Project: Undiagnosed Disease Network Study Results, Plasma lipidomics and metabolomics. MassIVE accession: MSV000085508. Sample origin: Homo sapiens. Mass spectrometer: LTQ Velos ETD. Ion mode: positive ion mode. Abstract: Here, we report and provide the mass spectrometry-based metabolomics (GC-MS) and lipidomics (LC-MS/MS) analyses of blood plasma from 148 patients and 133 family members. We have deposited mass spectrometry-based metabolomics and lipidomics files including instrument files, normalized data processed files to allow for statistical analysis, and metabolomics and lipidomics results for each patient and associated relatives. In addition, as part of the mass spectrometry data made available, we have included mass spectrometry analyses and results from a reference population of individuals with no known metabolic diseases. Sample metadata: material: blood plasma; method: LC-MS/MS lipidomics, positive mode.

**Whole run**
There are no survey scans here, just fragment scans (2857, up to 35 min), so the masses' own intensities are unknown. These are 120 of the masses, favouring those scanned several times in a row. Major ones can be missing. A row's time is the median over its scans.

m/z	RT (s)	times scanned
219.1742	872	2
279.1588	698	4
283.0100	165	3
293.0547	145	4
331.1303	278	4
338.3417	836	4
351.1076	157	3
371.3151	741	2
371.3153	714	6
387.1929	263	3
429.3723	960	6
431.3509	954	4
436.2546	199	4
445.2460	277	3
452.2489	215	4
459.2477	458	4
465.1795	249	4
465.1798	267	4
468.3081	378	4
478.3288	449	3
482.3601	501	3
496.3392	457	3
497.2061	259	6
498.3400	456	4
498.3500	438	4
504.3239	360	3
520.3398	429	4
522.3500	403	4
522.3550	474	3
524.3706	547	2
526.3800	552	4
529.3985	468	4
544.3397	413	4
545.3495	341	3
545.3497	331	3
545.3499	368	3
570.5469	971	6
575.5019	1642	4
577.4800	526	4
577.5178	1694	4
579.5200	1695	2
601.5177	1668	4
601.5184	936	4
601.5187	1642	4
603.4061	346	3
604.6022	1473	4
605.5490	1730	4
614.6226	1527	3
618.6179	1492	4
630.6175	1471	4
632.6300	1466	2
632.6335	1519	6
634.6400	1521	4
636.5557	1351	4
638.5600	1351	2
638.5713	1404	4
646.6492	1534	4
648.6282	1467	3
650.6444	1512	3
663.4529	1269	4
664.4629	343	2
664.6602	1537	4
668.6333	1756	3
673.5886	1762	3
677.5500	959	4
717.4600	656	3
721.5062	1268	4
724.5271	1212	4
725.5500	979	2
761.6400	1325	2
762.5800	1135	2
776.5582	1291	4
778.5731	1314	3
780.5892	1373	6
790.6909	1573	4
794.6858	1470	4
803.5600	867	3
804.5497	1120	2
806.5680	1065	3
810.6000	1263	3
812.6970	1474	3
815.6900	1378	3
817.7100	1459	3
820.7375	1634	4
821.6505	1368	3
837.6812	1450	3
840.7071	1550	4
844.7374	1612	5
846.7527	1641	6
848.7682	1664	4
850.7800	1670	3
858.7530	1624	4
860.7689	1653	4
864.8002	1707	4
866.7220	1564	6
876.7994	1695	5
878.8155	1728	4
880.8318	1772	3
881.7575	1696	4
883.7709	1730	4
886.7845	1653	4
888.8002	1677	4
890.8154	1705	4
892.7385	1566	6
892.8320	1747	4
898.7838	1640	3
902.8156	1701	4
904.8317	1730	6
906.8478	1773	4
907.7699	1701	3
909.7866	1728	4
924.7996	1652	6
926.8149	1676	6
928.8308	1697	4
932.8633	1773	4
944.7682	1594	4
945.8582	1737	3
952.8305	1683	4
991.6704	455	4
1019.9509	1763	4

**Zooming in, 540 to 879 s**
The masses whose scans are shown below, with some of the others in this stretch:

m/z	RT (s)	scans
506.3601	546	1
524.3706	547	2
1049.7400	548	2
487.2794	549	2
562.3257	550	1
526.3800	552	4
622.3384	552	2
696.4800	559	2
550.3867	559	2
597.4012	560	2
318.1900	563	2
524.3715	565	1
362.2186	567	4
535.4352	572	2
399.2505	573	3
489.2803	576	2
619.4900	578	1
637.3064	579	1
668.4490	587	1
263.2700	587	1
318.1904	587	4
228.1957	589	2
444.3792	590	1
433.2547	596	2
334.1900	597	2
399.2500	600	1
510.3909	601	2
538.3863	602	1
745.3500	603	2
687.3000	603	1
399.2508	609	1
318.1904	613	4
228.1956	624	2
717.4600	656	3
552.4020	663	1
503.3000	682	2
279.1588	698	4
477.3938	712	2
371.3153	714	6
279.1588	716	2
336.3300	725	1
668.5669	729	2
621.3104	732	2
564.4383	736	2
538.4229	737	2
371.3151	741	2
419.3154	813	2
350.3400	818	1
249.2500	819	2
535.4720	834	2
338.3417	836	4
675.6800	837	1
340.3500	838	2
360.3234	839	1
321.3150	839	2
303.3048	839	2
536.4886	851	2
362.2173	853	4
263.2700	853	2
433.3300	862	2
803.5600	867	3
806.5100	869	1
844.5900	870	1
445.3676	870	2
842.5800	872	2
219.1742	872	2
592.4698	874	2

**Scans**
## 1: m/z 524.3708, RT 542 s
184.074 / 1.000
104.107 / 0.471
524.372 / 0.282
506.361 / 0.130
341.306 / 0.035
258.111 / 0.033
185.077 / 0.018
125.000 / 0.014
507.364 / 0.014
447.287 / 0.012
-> [M+H]+ of LPC 18:0, C26H54NO7P (rule-based lipid annotation).
Peak formulas, by exact mass:
- 524.372: precursor
- 506.361: C26H53NO6P+ (H2O lost)
- 184.074: C5H15NO4P+
- 104.107: C5H14NO+

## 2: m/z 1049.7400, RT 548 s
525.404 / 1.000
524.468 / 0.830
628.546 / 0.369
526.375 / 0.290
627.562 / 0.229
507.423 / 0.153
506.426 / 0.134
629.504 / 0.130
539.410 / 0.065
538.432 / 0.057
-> Ion formula probably C52H109N2O14P2+. What was isolated is the M+2 isotope of that ion.

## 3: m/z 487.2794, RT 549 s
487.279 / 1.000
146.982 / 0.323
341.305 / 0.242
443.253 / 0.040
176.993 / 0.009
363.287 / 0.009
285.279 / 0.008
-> C23H45NaO7P+; most likely C23H45O7P as [M+Na]+. No structure assigned. Estimated probability 0.90. Likely class: Glycerophospholipids.
Peak formulas, by exact mass:
- 487.279: precursor
- 443.253: C21H41NaO6P+ (C2H4O lost)
- 341.305: C21H41O3+
- 146.982: C2H5NaO4P+
Chance of each structure for C23H45O7P [M+Na]+:
- CCCCCCCCCCCCCCCCCC(=O)OCC(O)COP1(=O)OCCO1 (in silico), p=19%
- not listed, p=81%

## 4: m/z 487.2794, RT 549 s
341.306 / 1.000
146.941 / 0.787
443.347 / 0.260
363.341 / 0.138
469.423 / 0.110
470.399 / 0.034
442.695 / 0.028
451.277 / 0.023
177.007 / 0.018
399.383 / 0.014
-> Ion formula probably C23H45NaO7P+. This scan alone may not settle the call.

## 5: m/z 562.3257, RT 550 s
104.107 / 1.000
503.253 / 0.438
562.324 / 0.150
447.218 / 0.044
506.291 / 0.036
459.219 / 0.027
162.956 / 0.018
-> Appears at about the same time as scan 1, and the two masses fit one molecule, C26H54NO7P, as [M+H]+ there and [M+K]+ here. Tentatively the lipid LPC 18:0 (C26H54NO7P, [M+K]+). Estimated probability 0.69.
Peak formulas, by exact mass:
- 562.324: precursor
- 503.253: C23H45KO7P+ (C3H9N lost)
- 104.107: C5H14NO+

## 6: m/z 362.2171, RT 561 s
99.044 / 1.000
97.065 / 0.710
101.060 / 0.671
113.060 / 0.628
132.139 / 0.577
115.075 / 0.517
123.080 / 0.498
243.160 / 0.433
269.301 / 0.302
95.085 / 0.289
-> Composition C17H32NO7+; not identified further. Estimated probability 0.97.
Peak formulas, by exact mass:
- 243.160: C13H23O4+
- 123.080: C8H11O+
- 115.075: C6H11O2+
- 113.060: C6H9O2+
- 101.060: C5H9O2+
- 99.044: C5H7O2+
- 97.065: C6H9O+
- 95.085: C7H11+

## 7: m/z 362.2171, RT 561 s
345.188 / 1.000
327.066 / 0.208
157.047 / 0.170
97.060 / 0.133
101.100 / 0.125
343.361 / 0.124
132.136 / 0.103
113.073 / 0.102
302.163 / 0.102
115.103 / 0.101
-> Composition C17H32NO7+; not identified further. This scan alone may not settle the call.

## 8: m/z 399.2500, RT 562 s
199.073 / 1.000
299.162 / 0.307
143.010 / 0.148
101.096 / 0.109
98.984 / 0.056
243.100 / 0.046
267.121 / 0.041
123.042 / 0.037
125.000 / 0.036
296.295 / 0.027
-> Tentative: Tri(butoxyethyl)phosphate (C18H39O7P, [M+H]+), CCCCOCCOP(=O)(OCCOCCCC)OCCOCCCC, or a close isomer. Compound class: Organic acids and derivatives > Organic phosphoric acids and derivatives.
Peak formulas, by exact mass:
- 299.162: C12H28O6P+
- 243.100: C8H20O6P+
- 199.073: C6H16O5P+
- 143.010: C2H8O5P+
- 125.000: C2H6O4P+
- 101.096: C6H13O+
- 98.984: H4O4P+

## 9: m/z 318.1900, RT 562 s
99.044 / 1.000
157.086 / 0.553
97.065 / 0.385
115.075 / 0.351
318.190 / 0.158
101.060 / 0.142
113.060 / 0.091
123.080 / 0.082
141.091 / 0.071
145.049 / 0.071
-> C15H28NO6+; most likely C15H24O6 as [M+NH4]+. No structure assigned. Estimated probability 0.93.
Peak formulas, by exact mass:
- 318.190: precursor
- 157.086: C8H13O3+
- 145.049: C6H9O4+
- 141.091: C8H13O2+
- 123.080: C8H11O+
- 115.075: C6H11O2+
- 113.060: C6H9O2+
- 101.060: C5H9O2+
- 99.044: C5H7O2+
- 97.065: C6H9O+

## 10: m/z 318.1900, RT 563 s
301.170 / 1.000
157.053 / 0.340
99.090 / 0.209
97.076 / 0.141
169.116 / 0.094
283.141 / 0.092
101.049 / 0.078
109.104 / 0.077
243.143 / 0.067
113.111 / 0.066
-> Ion formula probably C15H28NO6+. This scan alone may not settle the call. Some main peaks are unassigned, so the spectrum may be mixed.

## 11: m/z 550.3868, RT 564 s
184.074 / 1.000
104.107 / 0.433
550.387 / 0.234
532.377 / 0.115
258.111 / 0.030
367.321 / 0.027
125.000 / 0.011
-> [M+H]+ of LPC 20:1, C28H56NO7P (rule-based lipid annotation).
Peak formulas, by exact mass:
- 550.387: precursor
- 532.377: C28H55NO6P+ (H2O lost)
- 184.074: C5H15NO4P+
- 104.107: C5H14NO+

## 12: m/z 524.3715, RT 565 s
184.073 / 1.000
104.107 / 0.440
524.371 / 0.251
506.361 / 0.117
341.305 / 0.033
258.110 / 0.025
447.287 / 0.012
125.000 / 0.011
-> lysophosphatidylcholine; LPC 18:0; C26H54NO7P; [M+H]+.
Peak formulas, by exact mass:
- 524.371: precursor
- 506.361: C26H53NO6P+ (H2O lost)
- 184.073: C5H15NO4P+
- 104.107: C5H14NO+

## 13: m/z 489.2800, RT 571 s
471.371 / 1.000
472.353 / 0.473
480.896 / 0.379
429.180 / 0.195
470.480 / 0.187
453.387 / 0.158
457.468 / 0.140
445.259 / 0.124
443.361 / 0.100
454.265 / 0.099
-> Ion formula probably C26H42NaO7+. This scan alone may not settle the call. Some main peaks are unassigned, so the spectrum may be mixed.

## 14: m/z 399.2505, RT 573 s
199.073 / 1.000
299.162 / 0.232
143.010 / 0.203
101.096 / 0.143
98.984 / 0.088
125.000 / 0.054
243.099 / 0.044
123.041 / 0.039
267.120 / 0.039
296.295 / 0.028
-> C18H39O7P, [M+H]+: Tri(butoxyethyl)phosphate or an isomer (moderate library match). CCCCOCCOP(=O)(OCCOCCCC)OCCOCCCC. Compound class: Organic acids and derivatives / Organic phosphoric acids and derivatives.
Peak formulas, by exact mass:
- 299.162: C12H28O6P+
- 243.099: C8H20O6P+
- 199.073: C6H16O5P+
- 143.010: C2H8O5P+
- 125.000: C2H6O4P+
- 101.096: C6H13O+
- 98.984: H4O4P+

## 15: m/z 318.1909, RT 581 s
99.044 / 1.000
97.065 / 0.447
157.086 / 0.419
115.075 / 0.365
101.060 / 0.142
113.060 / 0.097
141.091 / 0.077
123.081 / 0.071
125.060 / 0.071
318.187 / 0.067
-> Composition C15H28NO6+; not identified further. Estimated probability 0.99.
Peak formulas, by exact mass:
- 318.187: precursor
- 157.086: C8H13O3+
- 141.091: C8H13O2+
- 125.060: C7H9O2+
- 123.081: C8H11O+
- 115.075: C6H11O2+
- 113.060: C6H9O2+
- 101.060: C5H9O2+
- 99.044: C5H7O2+
- 97.065: C6H9O+

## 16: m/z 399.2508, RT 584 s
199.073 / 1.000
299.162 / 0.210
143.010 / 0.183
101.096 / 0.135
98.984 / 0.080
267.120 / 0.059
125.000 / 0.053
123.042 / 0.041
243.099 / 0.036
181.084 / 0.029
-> Tentative: Tri(butoxyethyl)phosphate (C18H39O7P, [M+H]+), CCCCOCCOP(=O)(OCCOCCCC)OCCOCCCC, or a close isomer. Belongs to Organic acids and derivatives > Organic phosphoric acids and derivatives.
Peak formulas, by exact mass:
- 299.162: C12H28O6P+
- 243.099: C8H20O6P+
- 199.073: C6H16O5P+
- 143.010: C2H8O5P+
- 125.000: C2H6O4P+
- 101.096: C6H13O+
- 98.984: H4O4P+

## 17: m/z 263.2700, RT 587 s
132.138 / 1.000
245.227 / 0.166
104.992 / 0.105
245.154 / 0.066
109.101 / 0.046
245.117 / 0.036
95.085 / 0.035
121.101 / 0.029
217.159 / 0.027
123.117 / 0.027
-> Ion formula probably C14H35N2O2+. Estimated probability 0.74.
Peak formulas, by exact mass:
- 132.138: C7H18NO+
- 109.101: C8H13+

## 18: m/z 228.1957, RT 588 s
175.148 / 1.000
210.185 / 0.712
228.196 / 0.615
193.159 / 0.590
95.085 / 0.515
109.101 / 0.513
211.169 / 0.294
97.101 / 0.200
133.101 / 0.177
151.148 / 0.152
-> Composition C13H26NO2+; not identified further. Estimated probability 1.00. Likely class: Fatty Acyls.
Peak formulas, by exact mass:
- 228.196: precursor
- 211.169: C13H23O2+ (NH3 lost)
- 210.185: C13H24NO+ (H2O lost)
- 193.159: C13H21O+ (H2O + NH3 lost)
- 175.148: C13H19+ (2 H2O + NH3 lost)
- 151.148: C11H19+ (C2H7NO2 lost)
- 133.101: C10H13+
- 109.101: C8H13+
- 97.101: C7H13+
- 95.085: C7H11+

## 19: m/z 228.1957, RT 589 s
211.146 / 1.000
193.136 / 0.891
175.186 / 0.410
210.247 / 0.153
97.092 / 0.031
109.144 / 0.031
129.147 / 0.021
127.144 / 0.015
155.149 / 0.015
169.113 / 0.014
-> Ion formula probably C13H26NO2+. Some main peaks are unassigned, so the spectrum may be mixed.

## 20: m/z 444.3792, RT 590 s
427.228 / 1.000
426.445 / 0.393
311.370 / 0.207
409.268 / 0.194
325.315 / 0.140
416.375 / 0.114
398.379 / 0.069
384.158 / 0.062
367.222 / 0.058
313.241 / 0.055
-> Ion formula probably C24H50N3O4+. This scan alone may not settle the call. Some main peaks are unassigned, so the spectrum may be mixed.

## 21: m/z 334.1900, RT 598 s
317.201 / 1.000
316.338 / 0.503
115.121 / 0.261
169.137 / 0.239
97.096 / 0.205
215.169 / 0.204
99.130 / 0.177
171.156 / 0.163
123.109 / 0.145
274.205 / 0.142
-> Unknown.

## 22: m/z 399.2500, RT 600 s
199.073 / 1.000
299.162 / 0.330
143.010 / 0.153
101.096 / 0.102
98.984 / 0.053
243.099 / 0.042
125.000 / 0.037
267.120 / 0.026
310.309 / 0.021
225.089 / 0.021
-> Neutral formula C18H39O7P ([M+H]+); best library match Tri(butoxyethyl)phosphate, SMILES CCCCOCCOP(=O)(OCCOCCCC)OCCOCCCC. Class: Organic acids and derivatives > Organic phosphoric acids and derivatives.
Peak formulas, by exact mass:
- 299.162: C12H28O6P+ from *OP(=O)(OCCOCCCC)OCCOCCCC
- 243.099: C8H20O6P+
- 225.089: C8H18O5P+
- 199.073: C6H16O5P+
- 143.010: C2H8O5P+
- 125.000: C2H6O4P+
- 101.096: C6H13O+ from *CCOCCCC
- 98.984: H4O4P+

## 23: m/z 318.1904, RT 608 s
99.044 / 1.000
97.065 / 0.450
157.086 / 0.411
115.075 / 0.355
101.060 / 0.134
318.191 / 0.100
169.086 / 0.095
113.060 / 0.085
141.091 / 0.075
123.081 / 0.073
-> Composition C15H28NO6+; not identified further. Estimated probability 0.98.
Peak formulas, by exact mass:
- 318.191: precursor
- 169.086: C9H13O3+
- 157.086: C8H13O3+
- 141.091: C8H13O2+
- 123.081: C8H11O+
- 115.075: C6H11O2+
- 113.060: C6H9O2+
- 101.060: C5H9O2+
- 99.044: C5H7O2+
- 97.065: C6H9O+

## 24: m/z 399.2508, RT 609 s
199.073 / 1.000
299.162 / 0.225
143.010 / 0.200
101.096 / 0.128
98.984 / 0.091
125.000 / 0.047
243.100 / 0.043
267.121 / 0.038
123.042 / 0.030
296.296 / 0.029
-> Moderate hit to Tri(butoxyethyl)phosphate, CCCCOCCOP(=O)(OCCOCCCC)OCCOCCCC; C18H39O7P as [M+H]+. The formula is firmer than the structure. Compound class: Organic acids and derivatives / Organic phosphoric acids and derivatives.
Peak formulas, by exact mass:
- 299.162: C12H28O6P+
- 243.100: C8H20O6P+
- 199.073: C6H16O5P+
- 143.010: C2H8O5P+
- 125.000: C2H6O4P+
- 101.096: C6H13O+
- 98.984: H4O4P+

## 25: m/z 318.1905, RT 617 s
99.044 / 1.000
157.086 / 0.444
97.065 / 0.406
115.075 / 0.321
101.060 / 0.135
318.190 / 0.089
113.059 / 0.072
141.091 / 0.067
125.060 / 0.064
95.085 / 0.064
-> Composition C15H28NO6+; not identified further. Estimated probability 0.99.
Peak formulas, by exact mass:
- 318.190: precursor
- 157.086: C8H13O3+
- 141.091: C8H13O2+
- 125.060: C7H9O2+
- 115.075: C6H11O2+
- 113.059: C6H9O2+
- 101.060: C5H9O2+
- 99.044: C5H7O2+
- 97.065: C6H9O+
- 95.085: C7H11+

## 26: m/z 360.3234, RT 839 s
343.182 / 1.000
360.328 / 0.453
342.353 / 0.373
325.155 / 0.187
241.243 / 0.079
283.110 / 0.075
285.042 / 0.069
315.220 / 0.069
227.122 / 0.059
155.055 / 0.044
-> Composition C22H43NNaO+; not identified further. Another ion of the same compound would help confirm this. Some main peaks are unassigned, so the spectrum may be mixed.

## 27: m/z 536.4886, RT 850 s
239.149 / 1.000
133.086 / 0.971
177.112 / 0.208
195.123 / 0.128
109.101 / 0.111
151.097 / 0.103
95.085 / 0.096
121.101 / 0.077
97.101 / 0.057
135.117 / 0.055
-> By mass alone: 151.097 C6H15O4+, 135.117 C10H15+, 133.086 C6H13O3+, 121.101 C9H13+, 109.101 C8H13+, 97.101 C7H13+, 95.085 C7H11+.

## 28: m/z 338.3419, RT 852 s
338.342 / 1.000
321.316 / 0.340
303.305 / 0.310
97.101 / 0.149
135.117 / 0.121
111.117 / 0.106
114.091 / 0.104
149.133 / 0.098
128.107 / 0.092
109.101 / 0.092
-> Lipid FA 22:1 amide (C22H43NO, [M+H]+), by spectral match. The chain is known only by its carbons and double bonds. Class: fatty acid amide.
Peak formulas, by exact mass:
- 338.342: precursor
- 321.316: C22H41O+ (NH3 lost)
- 303.305: C22H39+ (H2O + NH3 lost)
- 149.133: C11H17+
- 135.117: C10H15+
- 128.107: C7H14NO+
- 114.091: C6H12NO+
- 111.117: C8H15+
- 109.101: C8H13+
- 97.101: C7H13+

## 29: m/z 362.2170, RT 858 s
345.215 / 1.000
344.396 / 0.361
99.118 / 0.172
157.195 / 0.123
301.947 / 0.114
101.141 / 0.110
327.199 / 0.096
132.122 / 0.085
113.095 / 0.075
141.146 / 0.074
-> Composition C17H32NO7+; not identified further. This scan alone may not settle the call. Estimated probability 0.95.
Peak formulas, by exact mass:
- 157.195: C11H25+
- 99.118: C7H15+

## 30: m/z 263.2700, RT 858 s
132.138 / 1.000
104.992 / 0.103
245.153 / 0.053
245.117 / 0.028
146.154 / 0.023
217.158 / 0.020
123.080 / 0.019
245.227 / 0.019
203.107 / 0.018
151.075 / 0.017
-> Ion formula probably C14H35N2O2+. Estimated probability 0.74.
Peak formulas, by exact mass:
- 132.138: C7H18NO+

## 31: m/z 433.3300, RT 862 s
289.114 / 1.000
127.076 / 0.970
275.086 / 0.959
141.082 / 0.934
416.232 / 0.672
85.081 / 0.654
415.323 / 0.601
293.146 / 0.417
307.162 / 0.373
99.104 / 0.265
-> Ion formula probably C27H45O4+. This scan alone may not settle the call. Some main peaks are unassigned, so the spectrum may be mixed.

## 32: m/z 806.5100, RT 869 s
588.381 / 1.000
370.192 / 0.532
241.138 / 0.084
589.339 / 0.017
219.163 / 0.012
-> Ion formula probably C48H69N3NaO6+. This scan alone may not settle the call. Estimated probability 0.69.
Peak formulas, by exact mass:
- 370.192: C24H24N3O+
Chance of each structure for C48H69N3O6 [M+Na]+:
- Irganox 3114, CC(C)(C)c1cc(Cn2c(=O)n(Cc3cc(C(C)(C)C)c(O)c(C(C)(C)C)c3)c(=O)n(Cc3cc(C(C)(C)C)c(O)c(C(C)(C)C)c3)c2=O)cc(C(C)(C)C)c1O, p=28%
- not listed, p=72%

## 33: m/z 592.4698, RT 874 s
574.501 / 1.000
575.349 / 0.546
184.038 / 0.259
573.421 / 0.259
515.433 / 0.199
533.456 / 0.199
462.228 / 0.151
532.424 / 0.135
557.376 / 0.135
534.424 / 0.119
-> Composition C32H67NO6P+; not identified further. This scan alone may not settle the call.

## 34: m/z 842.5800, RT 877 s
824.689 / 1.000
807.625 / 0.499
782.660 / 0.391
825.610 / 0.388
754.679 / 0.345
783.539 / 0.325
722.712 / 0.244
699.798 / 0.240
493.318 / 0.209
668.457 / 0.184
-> Ion formula probably C50H76N5O6+. Another ion of the same compound would help confirm this.

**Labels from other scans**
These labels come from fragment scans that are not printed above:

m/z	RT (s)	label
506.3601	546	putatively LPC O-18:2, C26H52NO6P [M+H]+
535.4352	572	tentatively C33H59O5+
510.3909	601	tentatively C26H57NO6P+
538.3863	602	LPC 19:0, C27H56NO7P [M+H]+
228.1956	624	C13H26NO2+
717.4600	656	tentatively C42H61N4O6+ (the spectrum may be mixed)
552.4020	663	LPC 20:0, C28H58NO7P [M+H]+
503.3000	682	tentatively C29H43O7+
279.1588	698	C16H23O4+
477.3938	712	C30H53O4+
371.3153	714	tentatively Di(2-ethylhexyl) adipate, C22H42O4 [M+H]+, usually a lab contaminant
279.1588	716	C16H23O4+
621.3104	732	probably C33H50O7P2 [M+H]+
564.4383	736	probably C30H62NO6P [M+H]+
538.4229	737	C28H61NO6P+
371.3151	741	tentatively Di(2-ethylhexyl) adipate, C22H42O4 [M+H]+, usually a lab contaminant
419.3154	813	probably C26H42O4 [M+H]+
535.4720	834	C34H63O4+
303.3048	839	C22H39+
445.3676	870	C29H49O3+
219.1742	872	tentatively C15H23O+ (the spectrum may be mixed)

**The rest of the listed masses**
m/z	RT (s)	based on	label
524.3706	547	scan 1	LPC 18:0, C26H54NO7P [M+H]+
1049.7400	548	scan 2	perhaps an isotope peak of C52H109N2O14P2+
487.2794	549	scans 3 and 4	probably C23H45O7P [M+Na]+
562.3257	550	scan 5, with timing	probably [M+K]+ of the molecule that gives 524.3706 (LPC 18:0)
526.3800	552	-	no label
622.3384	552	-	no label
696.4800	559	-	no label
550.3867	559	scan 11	LPC 20:1, C28H56NO7P [M+H]+
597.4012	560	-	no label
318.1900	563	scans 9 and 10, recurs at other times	probably C15H24O6 [M+NH4]+ (perhaps background, or a peak's tail)
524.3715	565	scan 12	LPC 18:0, C26H54NO7P [M+H]+
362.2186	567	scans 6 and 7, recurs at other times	C17H32NO7+ (perhaps background, or a peak's tail)
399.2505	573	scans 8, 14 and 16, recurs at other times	tentatively Tri(butoxyethyl)phosphate or an isomer, C18H39O7P [M+H]+, usually a lab contaminant (perhaps background, or a peak's tail)
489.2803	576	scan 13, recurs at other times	tentatively C26H42NaO7+ (the spectrum may be mixed) (perhaps background, or a peak's tail)
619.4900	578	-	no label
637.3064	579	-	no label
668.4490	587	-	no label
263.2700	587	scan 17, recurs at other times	tentatively C14H35N2O2+ (perhaps background, or a peak's tail)
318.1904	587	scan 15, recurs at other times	C15H28NO6+ (perhaps background, or a peak's tail)
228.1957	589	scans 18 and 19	C13H26NO2+
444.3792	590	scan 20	tentatively C24H50N3O4+ (the spectrum may be mixed)
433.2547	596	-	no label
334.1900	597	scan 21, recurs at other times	no label (perhaps background, or a peak's tail)
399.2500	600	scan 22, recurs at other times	putatively Tri(butoxyethyl)phosphate, C18H39O7P [M+H]+, usually a lab contaminant (perhaps background, or a peak's tail)
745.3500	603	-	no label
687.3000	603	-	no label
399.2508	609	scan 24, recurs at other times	tentatively Tri(butoxyethyl)phosphate or an isomer, C18H39O7P [M+H]+, usually a lab contaminant (perhaps background, or a peak's tail)
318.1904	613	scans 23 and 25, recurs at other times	C15H28NO6+ (perhaps background, or a peak's tail)
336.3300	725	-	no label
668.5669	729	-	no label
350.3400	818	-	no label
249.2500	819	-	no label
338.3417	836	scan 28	putatively FA 22:1 amide, C22H43NO [M+H]+, usually a lab contaminant
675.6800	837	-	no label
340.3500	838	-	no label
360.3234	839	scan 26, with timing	probably [M+Na]+ of the molecule that gives 338.3417 (putatively FA 22:1 amide), usually a lab contaminant
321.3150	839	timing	probably [M+H-NH3]+ of the molecule that gives 338.3417 (putatively FA 22:1 amide), usually a lab contaminant
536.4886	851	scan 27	no label
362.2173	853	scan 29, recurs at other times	probably C17H32NO7+ (perhaps background, or a peak's tail)
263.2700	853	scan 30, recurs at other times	tentatively C14H35N2O2+ (perhaps background, or a peak's tail)
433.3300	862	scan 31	tentatively C27H45O4+ (the spectrum may be mixed)
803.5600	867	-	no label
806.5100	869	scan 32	tentatively C48H69N3NaO6+
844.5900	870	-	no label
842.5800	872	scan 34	tentatively C50H76N5O6+
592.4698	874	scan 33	probably C32H67NO6P+

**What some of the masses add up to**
- At 547 s, 2 masses probably come from one molecule, LPC 18:0 (C26H54NO7P): 524.3706 [M+H]+ and 562.3257 [M+K]+.
- At 836 s, 3 masses probably come from one molecule, putatively FA 22:1 amide (C22H43NO), usually a lab contaminant: 338.3417 [M+H]+, 360.3234 [M+Na]+ and 321.3150 [M+H-NH3]+.